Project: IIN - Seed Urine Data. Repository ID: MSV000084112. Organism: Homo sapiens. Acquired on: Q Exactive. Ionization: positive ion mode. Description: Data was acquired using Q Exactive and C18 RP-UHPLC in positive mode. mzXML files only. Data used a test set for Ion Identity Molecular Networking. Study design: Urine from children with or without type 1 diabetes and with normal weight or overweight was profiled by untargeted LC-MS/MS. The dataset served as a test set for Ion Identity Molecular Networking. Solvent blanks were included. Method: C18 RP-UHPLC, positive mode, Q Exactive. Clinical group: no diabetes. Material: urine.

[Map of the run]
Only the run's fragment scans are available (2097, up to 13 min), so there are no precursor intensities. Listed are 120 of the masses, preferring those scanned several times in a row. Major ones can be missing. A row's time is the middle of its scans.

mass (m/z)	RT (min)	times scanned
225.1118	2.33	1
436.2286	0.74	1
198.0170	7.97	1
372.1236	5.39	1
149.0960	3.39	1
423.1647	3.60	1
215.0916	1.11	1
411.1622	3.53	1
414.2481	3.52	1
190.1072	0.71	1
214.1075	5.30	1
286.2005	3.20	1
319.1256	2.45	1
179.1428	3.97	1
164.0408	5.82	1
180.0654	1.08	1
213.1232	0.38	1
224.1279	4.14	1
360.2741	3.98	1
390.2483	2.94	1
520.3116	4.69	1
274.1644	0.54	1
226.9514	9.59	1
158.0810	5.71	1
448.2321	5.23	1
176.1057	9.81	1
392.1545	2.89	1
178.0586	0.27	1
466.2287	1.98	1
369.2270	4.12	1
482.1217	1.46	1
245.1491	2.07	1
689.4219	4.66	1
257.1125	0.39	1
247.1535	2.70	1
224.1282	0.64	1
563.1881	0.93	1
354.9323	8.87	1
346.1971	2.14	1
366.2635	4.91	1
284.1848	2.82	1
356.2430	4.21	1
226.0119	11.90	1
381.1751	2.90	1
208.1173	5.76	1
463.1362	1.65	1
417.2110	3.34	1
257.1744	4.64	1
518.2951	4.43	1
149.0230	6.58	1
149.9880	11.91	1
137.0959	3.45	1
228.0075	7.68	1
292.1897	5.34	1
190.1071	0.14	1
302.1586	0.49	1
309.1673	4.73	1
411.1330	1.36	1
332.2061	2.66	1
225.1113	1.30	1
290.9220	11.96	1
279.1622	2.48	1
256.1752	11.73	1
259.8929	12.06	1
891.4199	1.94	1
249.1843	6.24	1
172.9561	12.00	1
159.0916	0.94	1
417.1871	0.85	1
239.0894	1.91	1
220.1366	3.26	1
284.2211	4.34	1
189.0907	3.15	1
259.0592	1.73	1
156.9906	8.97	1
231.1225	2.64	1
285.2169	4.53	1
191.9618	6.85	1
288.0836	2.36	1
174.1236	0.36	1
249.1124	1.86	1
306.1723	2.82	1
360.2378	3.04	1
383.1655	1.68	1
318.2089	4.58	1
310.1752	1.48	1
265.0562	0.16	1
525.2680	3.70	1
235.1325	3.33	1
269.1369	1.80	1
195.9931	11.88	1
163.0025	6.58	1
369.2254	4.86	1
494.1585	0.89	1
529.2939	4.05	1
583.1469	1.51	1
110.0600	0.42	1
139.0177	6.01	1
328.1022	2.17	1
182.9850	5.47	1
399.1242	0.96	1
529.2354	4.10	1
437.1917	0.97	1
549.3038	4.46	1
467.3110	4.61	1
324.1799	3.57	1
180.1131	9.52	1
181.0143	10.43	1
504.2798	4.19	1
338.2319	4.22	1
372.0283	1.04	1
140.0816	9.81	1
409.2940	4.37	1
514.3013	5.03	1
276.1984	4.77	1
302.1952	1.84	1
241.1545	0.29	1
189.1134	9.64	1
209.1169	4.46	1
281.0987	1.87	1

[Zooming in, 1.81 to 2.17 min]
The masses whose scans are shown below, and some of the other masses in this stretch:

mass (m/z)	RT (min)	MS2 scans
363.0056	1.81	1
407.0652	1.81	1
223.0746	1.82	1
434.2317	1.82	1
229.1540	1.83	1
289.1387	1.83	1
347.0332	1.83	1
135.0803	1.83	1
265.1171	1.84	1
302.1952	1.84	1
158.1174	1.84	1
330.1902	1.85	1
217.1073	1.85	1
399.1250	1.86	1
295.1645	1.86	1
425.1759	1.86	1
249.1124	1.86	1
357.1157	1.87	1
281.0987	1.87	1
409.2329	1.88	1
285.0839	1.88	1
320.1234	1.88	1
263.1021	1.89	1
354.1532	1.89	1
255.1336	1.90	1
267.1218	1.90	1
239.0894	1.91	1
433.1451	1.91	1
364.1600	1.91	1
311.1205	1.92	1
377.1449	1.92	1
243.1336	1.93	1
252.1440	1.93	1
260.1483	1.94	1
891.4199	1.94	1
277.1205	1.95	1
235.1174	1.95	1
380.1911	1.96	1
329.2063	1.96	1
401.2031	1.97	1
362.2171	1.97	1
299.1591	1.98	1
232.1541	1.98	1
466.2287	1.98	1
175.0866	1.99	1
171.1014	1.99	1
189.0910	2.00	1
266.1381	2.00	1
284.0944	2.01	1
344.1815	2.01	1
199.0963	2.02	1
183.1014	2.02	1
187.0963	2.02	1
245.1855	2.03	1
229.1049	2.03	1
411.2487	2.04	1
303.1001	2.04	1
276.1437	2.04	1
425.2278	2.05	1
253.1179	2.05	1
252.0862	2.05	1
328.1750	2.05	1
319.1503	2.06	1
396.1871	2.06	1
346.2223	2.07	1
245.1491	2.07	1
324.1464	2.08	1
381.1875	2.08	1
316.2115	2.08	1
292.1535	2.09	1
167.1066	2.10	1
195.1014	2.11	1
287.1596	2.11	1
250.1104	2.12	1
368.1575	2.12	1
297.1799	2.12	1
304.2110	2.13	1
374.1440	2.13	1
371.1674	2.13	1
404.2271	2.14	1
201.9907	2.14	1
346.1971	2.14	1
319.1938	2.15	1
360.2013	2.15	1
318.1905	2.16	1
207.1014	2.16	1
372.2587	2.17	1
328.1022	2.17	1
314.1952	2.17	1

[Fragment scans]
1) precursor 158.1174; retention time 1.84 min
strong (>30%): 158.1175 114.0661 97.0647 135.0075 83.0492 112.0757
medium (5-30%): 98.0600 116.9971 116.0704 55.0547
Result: Precursor loses C3H6 to 116.0704, C2H6O to 112.0757. Ion formula C8H16NO2+; adduct and structure open. Estimated probability 0.94.

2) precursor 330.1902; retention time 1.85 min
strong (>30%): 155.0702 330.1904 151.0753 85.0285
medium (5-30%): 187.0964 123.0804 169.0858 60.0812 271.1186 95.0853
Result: Tentatively the lipid CAR 9:2;O2 (C16H27NO6, [M+H]+). Estimated probability 0.50.

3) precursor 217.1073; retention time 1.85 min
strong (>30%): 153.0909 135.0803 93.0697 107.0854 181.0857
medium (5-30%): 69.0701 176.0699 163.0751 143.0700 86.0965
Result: Precursor loses 2 H2O to 181.0857, 3 H2O to 163.0751, CH2O2 + H2O to 153.0909. By mass alone: 107.0854 C8H11+, 93.0697 C7H9+, 86.0965 C5H12N+, 69.0701 C5H9+. Often a marker: 86.0965 (leucine or isoleucine immonium); isomers are possible.

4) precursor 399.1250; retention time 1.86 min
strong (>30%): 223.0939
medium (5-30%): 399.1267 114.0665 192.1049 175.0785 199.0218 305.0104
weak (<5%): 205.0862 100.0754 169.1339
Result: Precursor loses C6H8O6 to 223.0939. Ion formula probably C16H24NaO10+. Estimated probability 0.81.

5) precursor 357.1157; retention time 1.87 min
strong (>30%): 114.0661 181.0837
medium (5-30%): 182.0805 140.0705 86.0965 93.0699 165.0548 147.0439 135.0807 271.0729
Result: Precursor loses C6H8O6 to 181.0837. By mass alone: 140.0705 C7H10NO2+, 135.0807 C9H11O+, 114.0661 C4H8N3O+, 93.0699 C7H9+, 86.0965 C5H12N+. Often a marker: 86.0965 (leucine or isoleucine immonium); isomers are possible. Tentative formulas, best first: C12H17N6O7+ 0.13.

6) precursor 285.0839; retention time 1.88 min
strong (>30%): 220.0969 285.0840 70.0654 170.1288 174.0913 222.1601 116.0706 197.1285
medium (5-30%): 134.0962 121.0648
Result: Likely formula C13H14N2O4 ([M+Na]+, ion C13H14N2NaO4+). Estimated probability 0.92. Likely class: Indoles and derivatives. Another ion of the same compound would help confirm this.

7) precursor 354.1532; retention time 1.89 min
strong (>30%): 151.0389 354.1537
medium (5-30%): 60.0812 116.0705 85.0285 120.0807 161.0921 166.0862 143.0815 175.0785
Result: Ion formula C17H24NO7+; adduct and structure open. Estimated probability 0.98.

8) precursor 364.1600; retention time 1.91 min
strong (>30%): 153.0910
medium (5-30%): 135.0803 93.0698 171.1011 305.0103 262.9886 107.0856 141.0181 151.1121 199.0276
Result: Likely formula C15H22O9 ([M+NH4]+, ion C15H26NO9+). Estimated probability 0.96.

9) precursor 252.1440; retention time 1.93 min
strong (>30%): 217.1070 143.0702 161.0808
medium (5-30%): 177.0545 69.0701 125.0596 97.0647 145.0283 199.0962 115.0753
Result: Likely formula C10H18O6 ([M+NH4]+, ion C10H22NO6+). Estimated probability 1.00. Likely class: Hydroxy acids and derivatives.
Structure candidates for C10H18O6 [M+NH4]+, most likely first:
- 7-(2,3-dihydroxypropoxy)-7-oxoheptanoic acid, O=C(O)CCCCCC(=O)OCC(O)CO (in silico) (0.07)
- O=C(O)CCCCCC(=O)OC(CO)CO (in silico) (0.03)
- none of these (0.90)

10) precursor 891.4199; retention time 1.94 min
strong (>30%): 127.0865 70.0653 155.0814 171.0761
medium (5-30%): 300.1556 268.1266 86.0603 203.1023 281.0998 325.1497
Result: By mass alone: 171.0761 C7H11N2O3+, 155.0814 C7H11N2O2+, 127.0865 C6H11N2O+, 86.0603 C4H8NO+, 70.0653 C4H8N+. Often a marker: 70.0653 (proline immonium); isomers are possible.

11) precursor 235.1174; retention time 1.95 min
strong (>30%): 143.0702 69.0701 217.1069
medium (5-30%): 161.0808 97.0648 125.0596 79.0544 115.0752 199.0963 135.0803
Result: Appears at about the same time as scan 9, and together they fit one molecule, C10H18O6, as [M+NH4]+ there and [M+H]+ here. The ion is then C10H19O6+.
Structure candidates for C10H18O6 [M+H]+, most likely first:
- 7-(2,3-dihydroxypropoxy)-7-oxoheptanoic acid, O=C(O)CCCCCC(=O)OCC(O)CO (in silico) (0.12)
- O=C(O)CCCCCC(=O)OC(CO)CO (in silico) (0.05)
- CC(CC(C)C(=O)OC(CO)CO)C(=O)O (0.03)
- none of these (0.80)

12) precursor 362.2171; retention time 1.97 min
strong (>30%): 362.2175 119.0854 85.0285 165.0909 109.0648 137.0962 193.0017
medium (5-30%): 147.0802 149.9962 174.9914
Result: Ion formula probably C17H32NO7+. Another ion of the same compound would help confirm this. Estimated probability 0.74.

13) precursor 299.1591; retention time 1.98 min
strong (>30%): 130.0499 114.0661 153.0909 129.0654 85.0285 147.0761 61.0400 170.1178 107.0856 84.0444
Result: Precursor loses C5H7NO3 to 170.1178. Likely formula C14H22N2O5 ([M+H]+, ion C14H23N2O5+). Estimated probability 0.80. Likely class: Carboxylic acids and derivatives.

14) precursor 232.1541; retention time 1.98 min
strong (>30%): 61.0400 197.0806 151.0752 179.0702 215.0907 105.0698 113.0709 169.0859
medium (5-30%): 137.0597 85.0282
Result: Ion formula C11H22NO4+; adduct and structure open. Estimated probability 0.98. Likely class: Carboxylic acids and derivatives. A better scan would help confirm this.

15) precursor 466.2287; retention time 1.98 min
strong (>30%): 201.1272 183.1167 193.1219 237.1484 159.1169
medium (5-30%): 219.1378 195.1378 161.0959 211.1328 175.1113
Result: By mass alone: 159.1169 C12H15+. Tentative formulas, best first: C20H36NO11+ 0.64. If right, neutral C20H32O11, [M+NH4]+.

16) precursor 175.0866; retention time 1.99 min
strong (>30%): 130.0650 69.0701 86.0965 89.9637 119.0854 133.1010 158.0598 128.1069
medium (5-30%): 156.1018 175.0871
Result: Precursor loses NH3 to 158.0598, CH3NO to 130.0650. Ion formula C10H11N2O+; adduct and structure open.

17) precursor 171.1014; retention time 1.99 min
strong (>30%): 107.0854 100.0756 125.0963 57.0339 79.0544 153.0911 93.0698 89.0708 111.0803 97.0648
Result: Likely formula C9H14O3 ([M+H]+, ion C9H15O3+). Estimated probability 0.96.

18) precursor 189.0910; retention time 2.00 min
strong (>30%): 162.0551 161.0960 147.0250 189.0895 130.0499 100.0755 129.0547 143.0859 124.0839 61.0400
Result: Precursor loses CO to 161.0960, CH2O2 to 143.0859. Ion formula C12H13O2+; adduct and structure open. A better scan would help confirm this.

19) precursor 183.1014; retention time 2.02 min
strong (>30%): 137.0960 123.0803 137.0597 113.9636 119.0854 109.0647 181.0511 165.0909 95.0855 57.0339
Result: Ion formula C10H15O3+; adduct and structure open. Estimated probability 0.99.

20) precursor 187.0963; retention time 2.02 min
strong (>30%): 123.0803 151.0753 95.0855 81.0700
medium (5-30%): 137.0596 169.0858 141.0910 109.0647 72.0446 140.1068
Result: Ion formula C9H15O4+; adduct and structure open. Estimated probability 1.00.

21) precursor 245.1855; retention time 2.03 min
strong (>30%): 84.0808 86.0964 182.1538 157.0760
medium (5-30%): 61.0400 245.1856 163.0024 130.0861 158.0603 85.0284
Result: Likely formula C12H24N2O3 ([M+H]+, ion C12H25N2O3+). Estimated probability 0.94. Likely class: Carboxylic acids and derivatives.

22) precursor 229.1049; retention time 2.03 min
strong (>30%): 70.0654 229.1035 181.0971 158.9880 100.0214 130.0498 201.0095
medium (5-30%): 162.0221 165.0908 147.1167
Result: By mass alone: 70.0654 C4H8N+. Often a marker: 70.0654 (proline immonium); isomers are possible.

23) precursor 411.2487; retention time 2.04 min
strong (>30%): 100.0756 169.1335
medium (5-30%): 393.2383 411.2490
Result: Precursor loses H2O to 393.2383. Ion formula probably C21H35N2O6+. Estimated probability 0.53.

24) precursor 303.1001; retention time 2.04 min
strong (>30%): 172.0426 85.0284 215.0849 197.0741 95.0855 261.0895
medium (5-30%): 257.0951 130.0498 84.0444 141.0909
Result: Precursor loses C2H2O to 261.0895, CH2O2 to 257.0951. Likely formula C12H18N2O5S ([M+H]+, ion C12H19N2O5S+). Estimated probability 0.88. Likely class: Carboxylic acids and derivatives.

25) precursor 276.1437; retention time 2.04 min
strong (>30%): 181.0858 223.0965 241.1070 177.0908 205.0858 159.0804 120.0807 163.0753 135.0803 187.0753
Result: Ion formula C12H22NO6+; adduct and structure open. Estimated probability 0.99.

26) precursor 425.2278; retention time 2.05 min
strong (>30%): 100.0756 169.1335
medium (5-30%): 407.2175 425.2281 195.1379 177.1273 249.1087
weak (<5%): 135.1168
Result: Precursor loses H2O to 407.2175. By mass alone: 169.1335 C9H17N2O+, 100.0756 C5H10NO+. Tentative formulas, best first: C21H33N2O7+ 0.84. If right, neutral C21H32N2O7, [M+H]+.

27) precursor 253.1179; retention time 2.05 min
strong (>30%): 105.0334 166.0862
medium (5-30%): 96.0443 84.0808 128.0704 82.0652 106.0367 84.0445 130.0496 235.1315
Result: Likely formula C12H16N2O4 ([M+H]+, ion C12H17N2O4+). Estimated probability 0.85. Likely class: Carboxylic acids and derivatives.

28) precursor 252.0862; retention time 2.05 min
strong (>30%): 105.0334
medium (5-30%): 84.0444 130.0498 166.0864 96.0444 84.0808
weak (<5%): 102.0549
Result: Formula C12H13NO5, ion [M+H]+. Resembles 2-(phenylcarbonylamino)pentanedioic acid (O=C(O)CCC(NC(=O)c1ccccc1)C(=O)O) but not peak for peak; possibly an isomer. Belongs to Organic acids and derivatives / Carboxylic acids and derivatives.

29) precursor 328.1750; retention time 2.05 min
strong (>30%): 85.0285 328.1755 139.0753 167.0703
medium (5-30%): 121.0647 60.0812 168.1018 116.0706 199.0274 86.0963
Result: Likely formula C16H25NO6 ([M+H]+, ion C16H26NO6+). Estimated probability 0.94. Likely class: Fatty Acyls.

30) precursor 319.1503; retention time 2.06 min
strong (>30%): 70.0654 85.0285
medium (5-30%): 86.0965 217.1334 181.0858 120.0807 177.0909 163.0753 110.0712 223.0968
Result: Ion formula probably C13H23N2O7+. The call may need more than this one scan. Estimated probability 0.72.

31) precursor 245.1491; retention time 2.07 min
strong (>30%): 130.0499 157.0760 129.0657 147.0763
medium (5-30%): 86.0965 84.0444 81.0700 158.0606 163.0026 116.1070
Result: Precursor loses C5H7NO3 to 116.1070. Tentatively isocaproylglutamine, CC(C)CCC(=O)NC(CCC(N)=O)C(=O)O (C11H20N2O4, [M+H]+). Estimated probability 0.62. Likely class: Carboxylic acids and derivatives.
Structure candidates for C11H20N2O4 [M+H]+, most likely first:
- isocaproylglutamine, CC(C)CCC(=O)NC(CCC(N)=O)C(=O)O (0.62)
- hexanoylglutamine, CCCCCC(=O)NC(CCC(N)=O)C(=O)O (0.17)
- none of these (0.21)

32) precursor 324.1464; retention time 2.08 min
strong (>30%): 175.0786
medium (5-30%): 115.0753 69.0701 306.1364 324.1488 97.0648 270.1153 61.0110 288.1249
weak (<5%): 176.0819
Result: Precursor loses H2O to 306.1364. By mass alone: 115.0753 C6H11O2+, 97.0648 C6H9O+, 69.0701 C5H9+. Tentative formulas, best first: C13H26NO6S+ 0.44.

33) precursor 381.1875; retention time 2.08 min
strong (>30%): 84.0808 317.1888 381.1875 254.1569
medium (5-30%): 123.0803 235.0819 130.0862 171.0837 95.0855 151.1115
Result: By mass alone: 130.0862 C6H12NO2+, 123.0803 C8H11O+, 95.0855 C7H11+, 84.0808 C5H10N+. Often a marker: 84.0808 (lysine or pipecolate immonium); isomers are possible. Tentative formulas, best first: C16H33N2O4S2+ 0.39.

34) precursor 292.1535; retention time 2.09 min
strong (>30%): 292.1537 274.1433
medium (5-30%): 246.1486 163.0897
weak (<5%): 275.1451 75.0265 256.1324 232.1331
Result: Likely formula C16H21NO4 ([M+H]+, ion C16H22NO4+). Estimated probability 0.83.
Structure candidates for C16H21NO4 [M+H]+, most likely first:
- O=C1CC2CC3C(=O)C4(O)N5CCCC13C4(C2)C(O)CC5 (0.21)
- O=C1C=C2C(O)(CCCN3CCC4=CCC(O)CC423)CO1 (0.04)
- none of these (0.75)

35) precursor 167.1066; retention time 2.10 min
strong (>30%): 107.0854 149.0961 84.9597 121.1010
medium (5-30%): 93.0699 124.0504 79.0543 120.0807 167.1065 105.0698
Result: Precursor loses H2O to 149.0961, CH2O2 to 121.1010, C2H4O2 to 107.0854. By mass alone: 149.0961 C10H13O+, 124.0504 C5H6N3O+, 121.1010 C9H13+, 107.0854 C8H11+, 93.0699 C7H9+.

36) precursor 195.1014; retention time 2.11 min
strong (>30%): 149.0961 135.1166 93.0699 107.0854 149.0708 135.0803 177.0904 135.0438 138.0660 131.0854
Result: Formula only (level 4): ion C11H15O3+; adduct uncertain.

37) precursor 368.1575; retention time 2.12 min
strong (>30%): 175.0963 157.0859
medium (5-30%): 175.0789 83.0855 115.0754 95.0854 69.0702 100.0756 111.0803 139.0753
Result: By mass alone: 157.0859 C8H13O3+, 115.0754 C6H11O2+, 95.0854 C7H11+, 83.0855 C6H11+, 69.0702 C5H9+. Tentative formulas, best first: C13H27N3O7P+ 0.18.

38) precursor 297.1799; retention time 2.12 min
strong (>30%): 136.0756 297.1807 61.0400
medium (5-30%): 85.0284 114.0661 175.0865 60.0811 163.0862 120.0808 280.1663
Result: By mass alone: 136.0756 C8H10NO+, 120.0808 C8H10N+, 85.0284 C4H5O2+, 60.0811 C3H10N+. Often a marker: 136.0756 (tyrosine immonium), 85.0284 (the acylcarnitine marker); isomers are possible. Tentative formulas, best first: C15H25N2O4+ 0.08.

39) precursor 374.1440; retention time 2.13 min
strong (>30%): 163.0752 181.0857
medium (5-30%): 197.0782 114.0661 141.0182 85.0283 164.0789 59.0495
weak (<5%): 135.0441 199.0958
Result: Likely formula C16H20O9 ([M+NH4]+, ion C16H24NO9+). Estimated probability 0.99. Likely class: Organooxygen compounds.

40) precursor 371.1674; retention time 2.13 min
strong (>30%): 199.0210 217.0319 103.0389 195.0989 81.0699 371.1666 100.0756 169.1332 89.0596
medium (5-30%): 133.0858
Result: By mass alone: 133.0858 C6H13O3+, 103.0389 C4H7O3+, 100.0756 C5H10NO+, 89.0596 C4H9O2+, 81.0699 C6H9+. Often a marker: 133.0858 (polyethylene glycol unit), 89.0596 (polyethylene glycol unit); isomers are possible.

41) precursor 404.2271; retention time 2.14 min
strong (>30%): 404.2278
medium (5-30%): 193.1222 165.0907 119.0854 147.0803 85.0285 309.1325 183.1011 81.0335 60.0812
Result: Ion formula C19H34NO8+; adduct and structure open. A better scan would help confirm this. Estimated probability 0.95.

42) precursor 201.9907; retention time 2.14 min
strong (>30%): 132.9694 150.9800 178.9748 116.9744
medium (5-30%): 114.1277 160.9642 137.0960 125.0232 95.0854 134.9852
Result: Reads as inorganic or metal-containing ion. Estimated probability 0.80.

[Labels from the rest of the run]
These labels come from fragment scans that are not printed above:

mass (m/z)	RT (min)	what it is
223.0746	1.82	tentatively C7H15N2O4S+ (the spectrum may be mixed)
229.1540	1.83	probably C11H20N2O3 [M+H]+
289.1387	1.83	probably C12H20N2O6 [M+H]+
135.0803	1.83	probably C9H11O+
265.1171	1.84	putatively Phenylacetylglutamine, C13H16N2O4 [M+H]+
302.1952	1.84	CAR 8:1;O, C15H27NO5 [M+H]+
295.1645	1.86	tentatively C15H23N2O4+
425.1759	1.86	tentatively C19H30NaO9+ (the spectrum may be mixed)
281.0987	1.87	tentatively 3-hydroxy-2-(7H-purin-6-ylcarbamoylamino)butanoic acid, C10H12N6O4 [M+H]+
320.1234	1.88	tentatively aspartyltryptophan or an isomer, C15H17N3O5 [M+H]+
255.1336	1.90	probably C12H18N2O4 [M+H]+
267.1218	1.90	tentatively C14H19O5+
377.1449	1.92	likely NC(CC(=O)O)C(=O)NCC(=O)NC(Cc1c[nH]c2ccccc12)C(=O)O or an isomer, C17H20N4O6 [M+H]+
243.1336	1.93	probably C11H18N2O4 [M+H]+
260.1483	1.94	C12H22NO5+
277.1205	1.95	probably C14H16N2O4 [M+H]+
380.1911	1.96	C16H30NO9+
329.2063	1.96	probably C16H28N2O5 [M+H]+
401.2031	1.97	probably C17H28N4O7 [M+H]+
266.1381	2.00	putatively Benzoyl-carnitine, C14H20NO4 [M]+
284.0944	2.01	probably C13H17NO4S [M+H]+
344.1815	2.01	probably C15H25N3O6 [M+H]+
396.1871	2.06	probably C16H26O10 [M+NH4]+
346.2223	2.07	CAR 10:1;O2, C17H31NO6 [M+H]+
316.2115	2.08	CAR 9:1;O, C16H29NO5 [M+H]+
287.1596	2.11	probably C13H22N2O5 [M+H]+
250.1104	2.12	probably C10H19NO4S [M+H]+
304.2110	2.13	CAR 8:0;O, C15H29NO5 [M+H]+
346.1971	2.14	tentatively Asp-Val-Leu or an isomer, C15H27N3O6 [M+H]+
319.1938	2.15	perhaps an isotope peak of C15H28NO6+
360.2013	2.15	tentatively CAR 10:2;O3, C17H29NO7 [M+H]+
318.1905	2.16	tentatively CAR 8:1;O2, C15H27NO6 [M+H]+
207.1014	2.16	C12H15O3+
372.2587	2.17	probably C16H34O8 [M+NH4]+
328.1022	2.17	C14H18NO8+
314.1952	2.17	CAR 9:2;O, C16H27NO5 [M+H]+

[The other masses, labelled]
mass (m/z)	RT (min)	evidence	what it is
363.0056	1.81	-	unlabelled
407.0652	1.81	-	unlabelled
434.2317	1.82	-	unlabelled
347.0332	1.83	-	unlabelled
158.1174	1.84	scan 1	C8H16NO2+
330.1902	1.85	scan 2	tentatively CAR 9:2;O2, C16H27NO6 [M+H]+
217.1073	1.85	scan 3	unlabelled
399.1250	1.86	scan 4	tentatively C16H24NaO10+
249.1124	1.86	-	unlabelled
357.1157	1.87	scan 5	unlabelled
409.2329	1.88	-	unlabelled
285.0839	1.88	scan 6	probably C13H14N2O4 [M+Na]+
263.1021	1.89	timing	probably [M+H]+ of the molecule that gives 285.0839 (C13H14N2O4)
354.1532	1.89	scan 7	C17H24NO7+
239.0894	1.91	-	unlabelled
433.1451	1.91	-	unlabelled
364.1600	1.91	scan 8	probably C15H22O9 [M+NH4]+
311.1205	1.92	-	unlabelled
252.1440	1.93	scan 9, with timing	probably [M+NH4]+ of the molecule that gives 235.1174 (C10H18O6)
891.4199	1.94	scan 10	unlabelled
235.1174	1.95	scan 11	probably C10H18O6 [M+H]+
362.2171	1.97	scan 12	tentatively C17H32NO7+
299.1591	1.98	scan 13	probably C14H22N2O5 [M+H]+
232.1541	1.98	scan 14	probably C11H22NO4+
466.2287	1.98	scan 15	unlabelled
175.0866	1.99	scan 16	probably C10H11N2O+
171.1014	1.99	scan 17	probably C9H14O3 [M+H]+
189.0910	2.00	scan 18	probably C12H13O2+
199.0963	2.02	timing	probably [M+H-2H2O]+ of the molecule that gives 235.1174 (C10H18O6)
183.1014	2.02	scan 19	C10H15O3+
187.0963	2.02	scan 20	C9H15O4+
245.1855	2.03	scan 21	probably C12H24N2O3 [M+H]+
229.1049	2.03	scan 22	unlabelled
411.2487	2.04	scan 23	tentatively C21H35N2O6+
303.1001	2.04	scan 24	probably C12H18N2O5S [M+H]+
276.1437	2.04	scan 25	C12H22NO6+
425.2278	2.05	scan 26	unlabelled
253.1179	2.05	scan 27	probably C12H16N2O4 [M+H]+
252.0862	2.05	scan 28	tentatively 2-(phenylcarbonylamino)pentanedioic acid or an isomer, C12H13NO5 [M+H]+
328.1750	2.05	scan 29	probably C16H25NO6 [M+H]+
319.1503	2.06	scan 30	tentatively C13H23N2O7+
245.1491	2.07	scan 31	tentatively isocaproylglutamine, C11H20N2O4 [M+H]+
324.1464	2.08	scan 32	unlabelled
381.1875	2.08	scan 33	unlabelled
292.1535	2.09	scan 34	probably C16H21NO4 [M+H]+
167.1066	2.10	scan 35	unlabelled
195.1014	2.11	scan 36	C11H15O3+
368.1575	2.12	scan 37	unlabelled
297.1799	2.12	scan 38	unlabelled
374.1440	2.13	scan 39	probably C16H20O9 [M+NH4]+
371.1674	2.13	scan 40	unlabelled
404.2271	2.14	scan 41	probably C19H34NO8+
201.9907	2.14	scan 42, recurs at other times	probably an inorganic or metal-containing ion (perhaps background, or a peak's tail)

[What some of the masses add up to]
- At 1.88 min, 2 masses probably come from one molecule, C13H14N2O4: 285.0839 [M+Na]+ and 263.1021 [M+H]+.
- At 1.95 min, 3 masses probably come from one molecule, C10H18O6: 235.1174 [M+H]+, 252.1440 [M+NH4]+ and 199.0963 [M+H-2H2O]+.